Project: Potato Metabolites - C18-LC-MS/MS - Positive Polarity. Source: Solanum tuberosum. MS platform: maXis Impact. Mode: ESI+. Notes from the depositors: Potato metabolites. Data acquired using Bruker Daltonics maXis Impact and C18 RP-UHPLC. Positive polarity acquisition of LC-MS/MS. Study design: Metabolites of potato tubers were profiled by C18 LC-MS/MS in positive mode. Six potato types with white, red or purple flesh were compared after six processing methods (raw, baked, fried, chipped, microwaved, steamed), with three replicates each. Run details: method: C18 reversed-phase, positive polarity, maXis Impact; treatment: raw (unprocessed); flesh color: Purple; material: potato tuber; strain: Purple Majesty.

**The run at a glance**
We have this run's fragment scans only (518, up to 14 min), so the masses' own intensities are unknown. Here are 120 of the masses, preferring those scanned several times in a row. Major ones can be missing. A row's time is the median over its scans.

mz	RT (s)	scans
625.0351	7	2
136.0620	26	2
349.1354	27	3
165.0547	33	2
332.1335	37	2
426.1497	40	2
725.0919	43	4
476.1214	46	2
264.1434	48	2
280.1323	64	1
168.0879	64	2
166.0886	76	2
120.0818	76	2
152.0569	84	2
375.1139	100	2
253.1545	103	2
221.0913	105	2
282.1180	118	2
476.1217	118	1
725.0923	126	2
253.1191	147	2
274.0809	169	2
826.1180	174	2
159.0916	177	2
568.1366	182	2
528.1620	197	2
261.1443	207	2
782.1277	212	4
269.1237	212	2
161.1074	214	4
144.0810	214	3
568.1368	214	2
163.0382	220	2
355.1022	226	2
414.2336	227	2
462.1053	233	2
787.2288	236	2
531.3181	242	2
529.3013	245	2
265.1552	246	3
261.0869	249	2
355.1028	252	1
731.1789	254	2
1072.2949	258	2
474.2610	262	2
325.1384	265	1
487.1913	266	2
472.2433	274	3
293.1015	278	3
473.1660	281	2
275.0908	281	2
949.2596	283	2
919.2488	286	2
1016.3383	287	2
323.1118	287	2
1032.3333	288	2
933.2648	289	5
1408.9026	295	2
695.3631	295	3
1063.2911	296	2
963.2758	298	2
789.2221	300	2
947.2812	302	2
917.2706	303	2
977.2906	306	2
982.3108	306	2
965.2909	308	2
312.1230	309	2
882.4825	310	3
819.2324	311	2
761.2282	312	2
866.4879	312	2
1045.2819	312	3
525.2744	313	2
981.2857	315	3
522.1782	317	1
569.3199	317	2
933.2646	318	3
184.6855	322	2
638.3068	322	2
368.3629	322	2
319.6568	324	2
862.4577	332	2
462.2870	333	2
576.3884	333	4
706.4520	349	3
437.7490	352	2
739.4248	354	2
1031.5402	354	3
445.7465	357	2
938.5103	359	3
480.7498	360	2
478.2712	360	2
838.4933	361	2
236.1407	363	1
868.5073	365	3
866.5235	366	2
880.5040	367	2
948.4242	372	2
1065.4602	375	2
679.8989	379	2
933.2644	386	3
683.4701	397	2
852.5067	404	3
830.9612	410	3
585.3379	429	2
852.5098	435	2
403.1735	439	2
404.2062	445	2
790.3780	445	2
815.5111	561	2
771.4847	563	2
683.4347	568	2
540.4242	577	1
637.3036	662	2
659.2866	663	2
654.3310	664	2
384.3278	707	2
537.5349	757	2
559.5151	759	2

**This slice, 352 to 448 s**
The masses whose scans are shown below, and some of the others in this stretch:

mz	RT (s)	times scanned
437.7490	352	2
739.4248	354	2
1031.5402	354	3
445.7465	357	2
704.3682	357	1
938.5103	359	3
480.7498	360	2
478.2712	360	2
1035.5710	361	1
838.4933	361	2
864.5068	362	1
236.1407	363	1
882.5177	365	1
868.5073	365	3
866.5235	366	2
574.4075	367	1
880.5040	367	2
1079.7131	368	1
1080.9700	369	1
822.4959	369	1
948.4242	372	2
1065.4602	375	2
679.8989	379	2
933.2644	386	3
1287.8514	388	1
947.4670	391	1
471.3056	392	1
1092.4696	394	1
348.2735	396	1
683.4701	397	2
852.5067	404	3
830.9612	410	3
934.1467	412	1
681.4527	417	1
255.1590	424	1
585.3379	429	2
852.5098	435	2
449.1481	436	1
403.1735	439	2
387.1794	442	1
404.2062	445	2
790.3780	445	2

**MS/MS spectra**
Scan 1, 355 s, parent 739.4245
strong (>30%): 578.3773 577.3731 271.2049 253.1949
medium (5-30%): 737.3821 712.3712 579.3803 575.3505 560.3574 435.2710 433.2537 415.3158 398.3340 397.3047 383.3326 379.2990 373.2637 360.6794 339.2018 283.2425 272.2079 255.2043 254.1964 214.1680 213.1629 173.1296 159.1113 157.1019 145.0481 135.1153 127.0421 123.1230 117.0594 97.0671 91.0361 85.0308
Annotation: Tentative composition C39H63O13+.
Peaks: 145.0481 = C6H9O4+; 157.1019 = C12H13+; 213.1629 = C16H21+; 253.1949 = C19H25+; 271.2049 = C19H27O+; 283.2425 = C21H31+; 339.2018 = C15H31O8+; 379.2990 = C27H39O+; 383.3326 = C27H43O+; 435.2710 = C25H39O6+; 577.3731 = C33H53O8+
Ranked candidates for C39H62O13 [M+H]+: Funkioside C, CC1CCC2(OC1)OC1CC3C4CC=C5CC(OC6OC(CO)C(OC7OC(CO)C(O)C(O)C7O)C(O)C6O)CCC5(C)C4CCC3(C)C1C2C, p=0.23; CC1CCC2(OC1)OC1CC3C4CC=C5CC(OC6OC(CO)C(O)C(OC7OC(CO)C(O)C(O)C7O)C6O)CCC5(C)C4CCC3(C)C1C2C, p=0.10; torvoside M, CC1CCC2(OC1)OC1CC3C4CC=C5CC(OC6OC(COC7OC(CO)C(O)C(O)C7O)C(O)C(O)C6O)CCC5(C)C4CCC3(C)C1C2C, p=0.03; none of these, p=0.64

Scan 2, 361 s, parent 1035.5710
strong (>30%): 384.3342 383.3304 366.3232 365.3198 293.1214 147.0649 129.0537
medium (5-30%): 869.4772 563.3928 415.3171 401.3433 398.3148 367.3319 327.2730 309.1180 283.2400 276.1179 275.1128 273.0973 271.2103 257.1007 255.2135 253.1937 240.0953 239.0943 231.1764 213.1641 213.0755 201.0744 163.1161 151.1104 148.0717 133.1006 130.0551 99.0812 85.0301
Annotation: Likely formula C51H86O21 ([M+H]+, ion C51H87O21+).
Peaks: 99.0812 = C6H11O+; 129.0537 = C6H9O3+; 133.1006 = C10H13+; 147.0649 = C6H11O4+; 151.1104 = C10H15O+; 201.0744 = C9H13O5+; 213.0755 = C10H13O5+; 213.1641 = C16H21+; 253.1937 = C19H25+; 257.1007 = C12H17O6+; 273.0973 = C12H17O7+; 275.1128 = C12H19O7+; 283.2400 = C21H31+; 293.1214 = C12H21O8+; 309.1180 = C12H21O9+; 365.3198 = C27H41+; 383.3304 = C27H43O+; 401.3433 = C27H45O2+; 415.3171 = C27H43O3+; 869.4772 = C41H73O19+
Ranked candidates for C51H86O21 [M+H]+: Spongiosides a, CC(C)CCC(O)C(C)C1C(OC2OC(CO)C(O)C(O)C2O)CC2C3CC=C4CC(OC5OC(CO)C(OC6OC(C)C(O)C(O)C6O)C(O)C5OC5OC(C)C(O)C(O)C5O)CCC4(C)C3CCC21C, p=0.16; none of these, p=0.84

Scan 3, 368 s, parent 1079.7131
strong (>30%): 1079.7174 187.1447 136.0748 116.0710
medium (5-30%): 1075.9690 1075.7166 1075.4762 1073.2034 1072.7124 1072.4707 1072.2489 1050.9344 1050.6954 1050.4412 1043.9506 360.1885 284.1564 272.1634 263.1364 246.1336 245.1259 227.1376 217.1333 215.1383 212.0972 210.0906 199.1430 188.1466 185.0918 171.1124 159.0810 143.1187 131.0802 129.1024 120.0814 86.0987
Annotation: Fragments with one fitting formula: 143.1187 C7H15N2O+, 131.0802 C5H11N2O2+, 120.0814 C8H10N+, 116.0710 C5H10NO2+. No confident formula. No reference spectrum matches.

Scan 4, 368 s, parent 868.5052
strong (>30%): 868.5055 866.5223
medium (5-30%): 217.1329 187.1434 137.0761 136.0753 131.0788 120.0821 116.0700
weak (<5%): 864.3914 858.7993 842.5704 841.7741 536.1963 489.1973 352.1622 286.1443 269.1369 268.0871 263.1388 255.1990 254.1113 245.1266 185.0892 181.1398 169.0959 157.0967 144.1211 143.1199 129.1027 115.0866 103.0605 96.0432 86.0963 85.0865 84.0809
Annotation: Fragments with one fitting formula: 116.0700 C5H10NO2+, 86.0963 C5H12N+. No confident formula. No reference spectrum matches.

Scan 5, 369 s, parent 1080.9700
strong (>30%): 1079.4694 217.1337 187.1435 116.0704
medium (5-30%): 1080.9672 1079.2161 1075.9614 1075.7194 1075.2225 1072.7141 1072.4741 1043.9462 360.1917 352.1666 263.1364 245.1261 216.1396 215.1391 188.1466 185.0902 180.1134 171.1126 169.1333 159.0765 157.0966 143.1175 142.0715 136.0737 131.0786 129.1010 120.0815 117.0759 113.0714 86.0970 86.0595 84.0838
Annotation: Fragments with one fitting formula: 120.0815 C8H10N+, 116.0704 C5H10NO2+, 113.0714 C5H9N2O+, 86.0970 C5H12N+, 86.0595 C4H8NO+. No confident formula. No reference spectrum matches.

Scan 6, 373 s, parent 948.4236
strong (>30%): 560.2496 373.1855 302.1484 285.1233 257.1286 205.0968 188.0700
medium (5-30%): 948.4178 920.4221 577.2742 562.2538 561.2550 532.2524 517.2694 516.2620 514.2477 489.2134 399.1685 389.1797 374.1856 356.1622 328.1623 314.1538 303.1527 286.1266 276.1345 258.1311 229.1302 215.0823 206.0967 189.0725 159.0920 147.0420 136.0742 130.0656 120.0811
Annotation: Tentative composition C49H58N9O11+.
Peaks: 120.0811 = C8H10N+; 130.0656 = C9H8N+; 159.0920 = C10H11N2+; 188.0700 = C11H10NO2+; 205.0968 = C11H13N2O2+; 206.0967 = C15H12N+; 215.0823 = C12H11N2O2+; 229.1302 = C9H17N4O3+; 257.1286 = C15H17N2O2+; 276.1345 = C14H18N3O3+; 285.1233 = C16H17N2O3+; 948.4178 = precursor

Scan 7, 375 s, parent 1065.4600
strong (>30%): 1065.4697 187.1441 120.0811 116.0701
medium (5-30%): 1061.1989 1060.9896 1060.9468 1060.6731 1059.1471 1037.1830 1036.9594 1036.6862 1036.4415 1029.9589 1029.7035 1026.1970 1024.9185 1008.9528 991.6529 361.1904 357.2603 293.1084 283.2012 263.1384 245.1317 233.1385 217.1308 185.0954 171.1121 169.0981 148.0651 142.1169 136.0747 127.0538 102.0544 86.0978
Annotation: Fragments with one fitting formula: 127.0538 C10H7+, 120.0811 C8H10N+, 116.0701 C5H10NO2+, 102.0544 C4H8NO2+. No confident formula. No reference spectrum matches.

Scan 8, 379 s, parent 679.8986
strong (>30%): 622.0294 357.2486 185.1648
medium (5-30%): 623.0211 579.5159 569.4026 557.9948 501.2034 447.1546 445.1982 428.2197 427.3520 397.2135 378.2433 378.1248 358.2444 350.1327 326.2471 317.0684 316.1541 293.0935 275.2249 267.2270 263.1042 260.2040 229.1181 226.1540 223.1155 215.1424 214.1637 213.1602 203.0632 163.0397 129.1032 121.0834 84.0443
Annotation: Fragments with one fitting formula: 129.1032 C6H13N2O+, 84.0443 C4H6NO+. No confident formula. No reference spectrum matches.

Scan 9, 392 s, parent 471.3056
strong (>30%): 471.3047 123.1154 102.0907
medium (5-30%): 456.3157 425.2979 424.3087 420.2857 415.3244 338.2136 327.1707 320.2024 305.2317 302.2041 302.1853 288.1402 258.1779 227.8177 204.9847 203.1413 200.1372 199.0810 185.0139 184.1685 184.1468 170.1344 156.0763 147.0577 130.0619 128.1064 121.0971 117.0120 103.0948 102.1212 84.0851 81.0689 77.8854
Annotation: Tentative composition C24H43N2O7+. This scan alone may not settle the call.
Peaks: 81.0689 = C6H9+; 102.0907 = C5H12NO+; 121.0971 = C4H13N2O2+; 123.1154 = C9H15+; 128.1064 = C7H14NO+; 184.1685 = C11H22NO+; 199.0810 = C6H15O7+; 203.1413 = C14H19O+; 305.2317 = C16H33O5+; 338.2136 = C22H28NO2+; 425.2979 = C23H41N2O5+ loss of CH2O2; 471.3047 = precursor

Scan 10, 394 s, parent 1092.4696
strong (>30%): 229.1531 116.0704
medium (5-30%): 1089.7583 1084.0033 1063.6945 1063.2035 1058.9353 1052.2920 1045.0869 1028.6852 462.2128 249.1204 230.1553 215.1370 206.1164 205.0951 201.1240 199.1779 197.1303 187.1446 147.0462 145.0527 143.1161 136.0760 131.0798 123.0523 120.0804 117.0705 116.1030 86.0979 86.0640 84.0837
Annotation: Fragments with one fitting formula: 120.0804 C8H10N+, 117.0705 C9H9+, 116.0704 C5H10NO2+. No confident formula. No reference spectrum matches.

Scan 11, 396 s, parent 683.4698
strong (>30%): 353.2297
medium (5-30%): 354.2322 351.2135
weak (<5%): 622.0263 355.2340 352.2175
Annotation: Tentative composition C36H68NaO10+.

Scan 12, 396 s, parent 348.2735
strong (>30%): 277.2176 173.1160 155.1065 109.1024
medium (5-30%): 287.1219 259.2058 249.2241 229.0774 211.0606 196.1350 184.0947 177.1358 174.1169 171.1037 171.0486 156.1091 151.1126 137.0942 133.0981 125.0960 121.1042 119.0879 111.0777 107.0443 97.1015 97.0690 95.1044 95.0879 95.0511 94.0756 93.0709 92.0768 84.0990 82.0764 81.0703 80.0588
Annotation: Likely formula C18H34O5 ([M+NH4]+, ion C18H38NO5+).
Peaks: 81.0703 = C6H9+; 93.0709 = C7H9+; 97.1015 = C7H13+; 109.1024 = C8H13+; 125.0960 = C8H13O+; 151.1126 = C10H15O+; 155.1065 = C9H15O2+; 173.1160 = C9H17O3+; 259.2058 = C18H27O+; 277.2176 = C18H29O2+

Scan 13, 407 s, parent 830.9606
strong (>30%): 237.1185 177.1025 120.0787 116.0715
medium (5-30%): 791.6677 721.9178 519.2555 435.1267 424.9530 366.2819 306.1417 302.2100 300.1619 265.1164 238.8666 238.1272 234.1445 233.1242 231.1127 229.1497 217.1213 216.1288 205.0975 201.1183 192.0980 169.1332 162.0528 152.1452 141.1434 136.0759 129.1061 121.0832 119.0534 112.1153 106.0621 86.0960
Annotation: Fragments with one fitting formula: 116.0715 C5H10NO2+, 86.0960 C5H12N+. No confident formula. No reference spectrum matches.

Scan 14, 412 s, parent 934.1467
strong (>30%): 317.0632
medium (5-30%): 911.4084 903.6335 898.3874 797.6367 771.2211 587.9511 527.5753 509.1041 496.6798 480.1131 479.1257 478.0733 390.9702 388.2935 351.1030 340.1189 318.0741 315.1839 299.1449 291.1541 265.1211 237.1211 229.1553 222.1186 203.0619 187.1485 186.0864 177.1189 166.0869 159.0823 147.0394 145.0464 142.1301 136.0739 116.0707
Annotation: [M+Na]+ of C27H44N7O20P3S; best candidate, uncertain: 3-Hydroxy-3-methylglutaryl-CoA, CC(O)(CC(=O)O)CC(=O)SCCNC(=O)CCNC(=O)C(O)C(C)(C)COP(=O)(O)OP(=O)(O)OCC1OC(n2cnc3c(N)ncnc32)C(O)C1OP(=O)(O)O.
Peaks: 116.0707 = C5H10NO2+; 187.1485 = C14H19+
Ranked candidates for C27H44N7O20P3S [M+Na]+: 3-Hydroxy-3-methylglutaryl-CoA, CC(O)(CC(=O)O)CC(=O)SCCNC(=O)CCNC(=O)C(O)C(C)(C)COP(=O)(O)OP(=O)(O)OCC1OC(n2cnc3c(N)ncnc32)C(O)C1OP(=O)(O)O, p=0.58; none of these, p=0.42

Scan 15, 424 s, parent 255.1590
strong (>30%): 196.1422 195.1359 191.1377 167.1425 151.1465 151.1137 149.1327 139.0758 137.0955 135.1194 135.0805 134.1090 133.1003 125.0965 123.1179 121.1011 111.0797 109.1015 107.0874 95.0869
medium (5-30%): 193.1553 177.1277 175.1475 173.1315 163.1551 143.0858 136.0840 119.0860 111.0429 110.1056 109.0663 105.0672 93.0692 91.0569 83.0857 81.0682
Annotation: Composition C14H23O4+; not identified further.
Peaks: 83.0857 = C6H11+; 93.0692 = C7H9+; 109.1015 = C8H13+; 111.0429 = C6H7O2+; 111.0797 = C7H11O+; 119.0860 = C9H11+; 121.1011 = C9H13+; 123.1179 = C9H15+; 125.0965 = C8H13O+; 133.1003 = C10H13+; 135.0805 = C9H11O+; 137.0955 = C9H13O+; 139.0758 = C8H11O2+; 143.0858 = C11H11+; 149.1327 = C11H17+; 167.1425 = C11H19O+ loss of C3H4O3; 173.1315 = C13H17+; 175.1475 = C13H19+ loss of CH4O4; 177.1277 = C12H17O+ loss of C2H6O3

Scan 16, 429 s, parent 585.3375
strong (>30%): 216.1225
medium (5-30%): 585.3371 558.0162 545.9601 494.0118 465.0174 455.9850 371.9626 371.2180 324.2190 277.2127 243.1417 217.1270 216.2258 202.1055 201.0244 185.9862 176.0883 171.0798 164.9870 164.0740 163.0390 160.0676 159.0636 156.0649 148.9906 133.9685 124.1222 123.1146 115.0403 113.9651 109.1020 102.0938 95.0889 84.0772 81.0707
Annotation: Fragments with one fitting formula: 109.1020 C8H13+, 81.0707 C6H9+. No confident formula. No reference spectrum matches.

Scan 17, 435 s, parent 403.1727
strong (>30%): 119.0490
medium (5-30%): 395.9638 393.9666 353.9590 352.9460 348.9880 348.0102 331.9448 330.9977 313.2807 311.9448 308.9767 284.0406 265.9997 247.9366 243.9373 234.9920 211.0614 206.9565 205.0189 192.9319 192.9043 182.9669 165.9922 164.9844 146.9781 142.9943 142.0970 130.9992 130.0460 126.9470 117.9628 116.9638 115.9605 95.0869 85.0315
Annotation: Tentative composition C22H27O7+. This scan alone may not settle the call. Much of the strong signal is not assigned to this ion.

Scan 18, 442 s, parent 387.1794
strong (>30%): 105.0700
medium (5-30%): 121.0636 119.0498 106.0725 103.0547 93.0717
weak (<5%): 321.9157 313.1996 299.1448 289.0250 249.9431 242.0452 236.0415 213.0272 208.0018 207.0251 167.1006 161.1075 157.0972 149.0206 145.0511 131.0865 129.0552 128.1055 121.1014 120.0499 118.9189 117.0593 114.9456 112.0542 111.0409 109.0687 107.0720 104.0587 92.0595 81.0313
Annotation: Likely formula C22H26O6 ([M+H]+, ion C22H27O6+). This scan alone may not settle the call.
Peaks: 103.0547 = C8H7+; 105.0700 = C8H9+; 119.0498 = C8H7O+; 121.0636 = C8H9O+; 121.1014 = C9H13+; 129.0552 = C6H9O3+
Ranked candidates for C22H26O6 [M+H]+: Cc1ccc(C2OC3COC(c4ccc(C)cc4)OC3C(C(O)CO)O2)cc1, p=0.35; Cc1cccc(C2OC3COC(c4cccc(C)c4)OC3C(C(O)CO)O2)c1, p=0.09; Cc1ccc(C2OC3COC(c4ccccc4C)OC3C(C(O)CO)O2)cc1, p=0.05; none of these, p=0.51

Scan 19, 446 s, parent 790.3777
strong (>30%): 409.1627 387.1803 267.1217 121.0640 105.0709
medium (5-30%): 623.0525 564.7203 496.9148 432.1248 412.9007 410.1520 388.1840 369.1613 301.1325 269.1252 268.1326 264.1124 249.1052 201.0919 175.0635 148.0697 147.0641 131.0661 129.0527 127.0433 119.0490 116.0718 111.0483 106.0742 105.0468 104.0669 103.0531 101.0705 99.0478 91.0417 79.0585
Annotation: Appears at about the same time as scan 18, and together they fit one molecule, C22H26O6, as [M+H]+ there and [2M+NH4]+ here. The ion is then C44H56NO12+.
Peaks: 103.0531 = C8H7+; 105.0709 = C8H9+; 116.0718 = C5H10NO2+; 119.0490 = C8H7O+; 121.0640 = C8H9O+; 147.0641 = C6H11O4+; 201.0919 = C13H13O2+; 267.1217 = C14H19O5+; 268.1326 = C17H18NO2+; 369.1613 = C29H21+; 387.1803 = C22H27O6+; 409.1627 = C24H25O6+; 410.1520 = C30H20NO+; 432.1248 = C28H18NO4+

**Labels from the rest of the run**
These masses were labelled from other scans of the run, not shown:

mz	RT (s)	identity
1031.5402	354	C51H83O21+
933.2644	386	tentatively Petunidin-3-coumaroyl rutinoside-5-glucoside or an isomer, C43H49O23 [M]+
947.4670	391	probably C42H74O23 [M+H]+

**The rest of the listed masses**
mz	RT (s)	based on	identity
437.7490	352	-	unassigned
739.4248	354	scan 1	tentatively C39H63O13+
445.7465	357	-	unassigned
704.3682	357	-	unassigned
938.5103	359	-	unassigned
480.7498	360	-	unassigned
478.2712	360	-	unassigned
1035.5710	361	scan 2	probably C51H86O21 [M+H]+
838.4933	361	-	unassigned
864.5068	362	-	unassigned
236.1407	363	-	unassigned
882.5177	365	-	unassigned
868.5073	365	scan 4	unassigned
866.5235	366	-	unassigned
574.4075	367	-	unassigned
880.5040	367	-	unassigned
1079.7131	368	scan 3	unassigned
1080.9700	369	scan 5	unassigned
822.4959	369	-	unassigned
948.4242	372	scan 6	tentatively C49H58N9O11+
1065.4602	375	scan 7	unassigned
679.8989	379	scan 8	unassigned
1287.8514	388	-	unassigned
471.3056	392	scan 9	tentatively C24H43N2O7+
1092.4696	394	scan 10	unassigned
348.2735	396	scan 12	probably C18H34O5 [M+NH4]+
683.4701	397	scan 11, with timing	probably [2M+Na]+ of the molecule that gives 348.2735 (C18H34O5)
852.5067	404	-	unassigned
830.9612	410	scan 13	unassigned
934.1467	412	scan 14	tentatively 3-Hydroxy-3-methylglutaryl-CoA, C27H44N7O20P3S [M+Na]+
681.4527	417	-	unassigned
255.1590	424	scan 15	C14H23O4+
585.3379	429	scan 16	unassigned
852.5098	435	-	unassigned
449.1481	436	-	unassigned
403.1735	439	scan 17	tentatively C22H27O7+ (the spectrum may be mixed)
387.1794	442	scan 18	probably C22H26O6 [M+H]+
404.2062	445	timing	probably [M+NH4]+ of the molecule that gives 387.1794 (C22H26O6)
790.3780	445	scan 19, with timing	probably [2M+NH4]+ of the molecule that gives 387.1794 (C22H26O6)

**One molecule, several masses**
- At 396 s, 2 masses probably come from one molecule, C18H34O5: 348.2735 [M+NH4]+ and 683.4701 [2M+Na]+.
- At 442 s, 3 masses probably come from one molecule, C22H26O6: 387.1794 [M+H]+, 404.2062 [M+NH4]+ and 790.3780 [2M+NH4]+.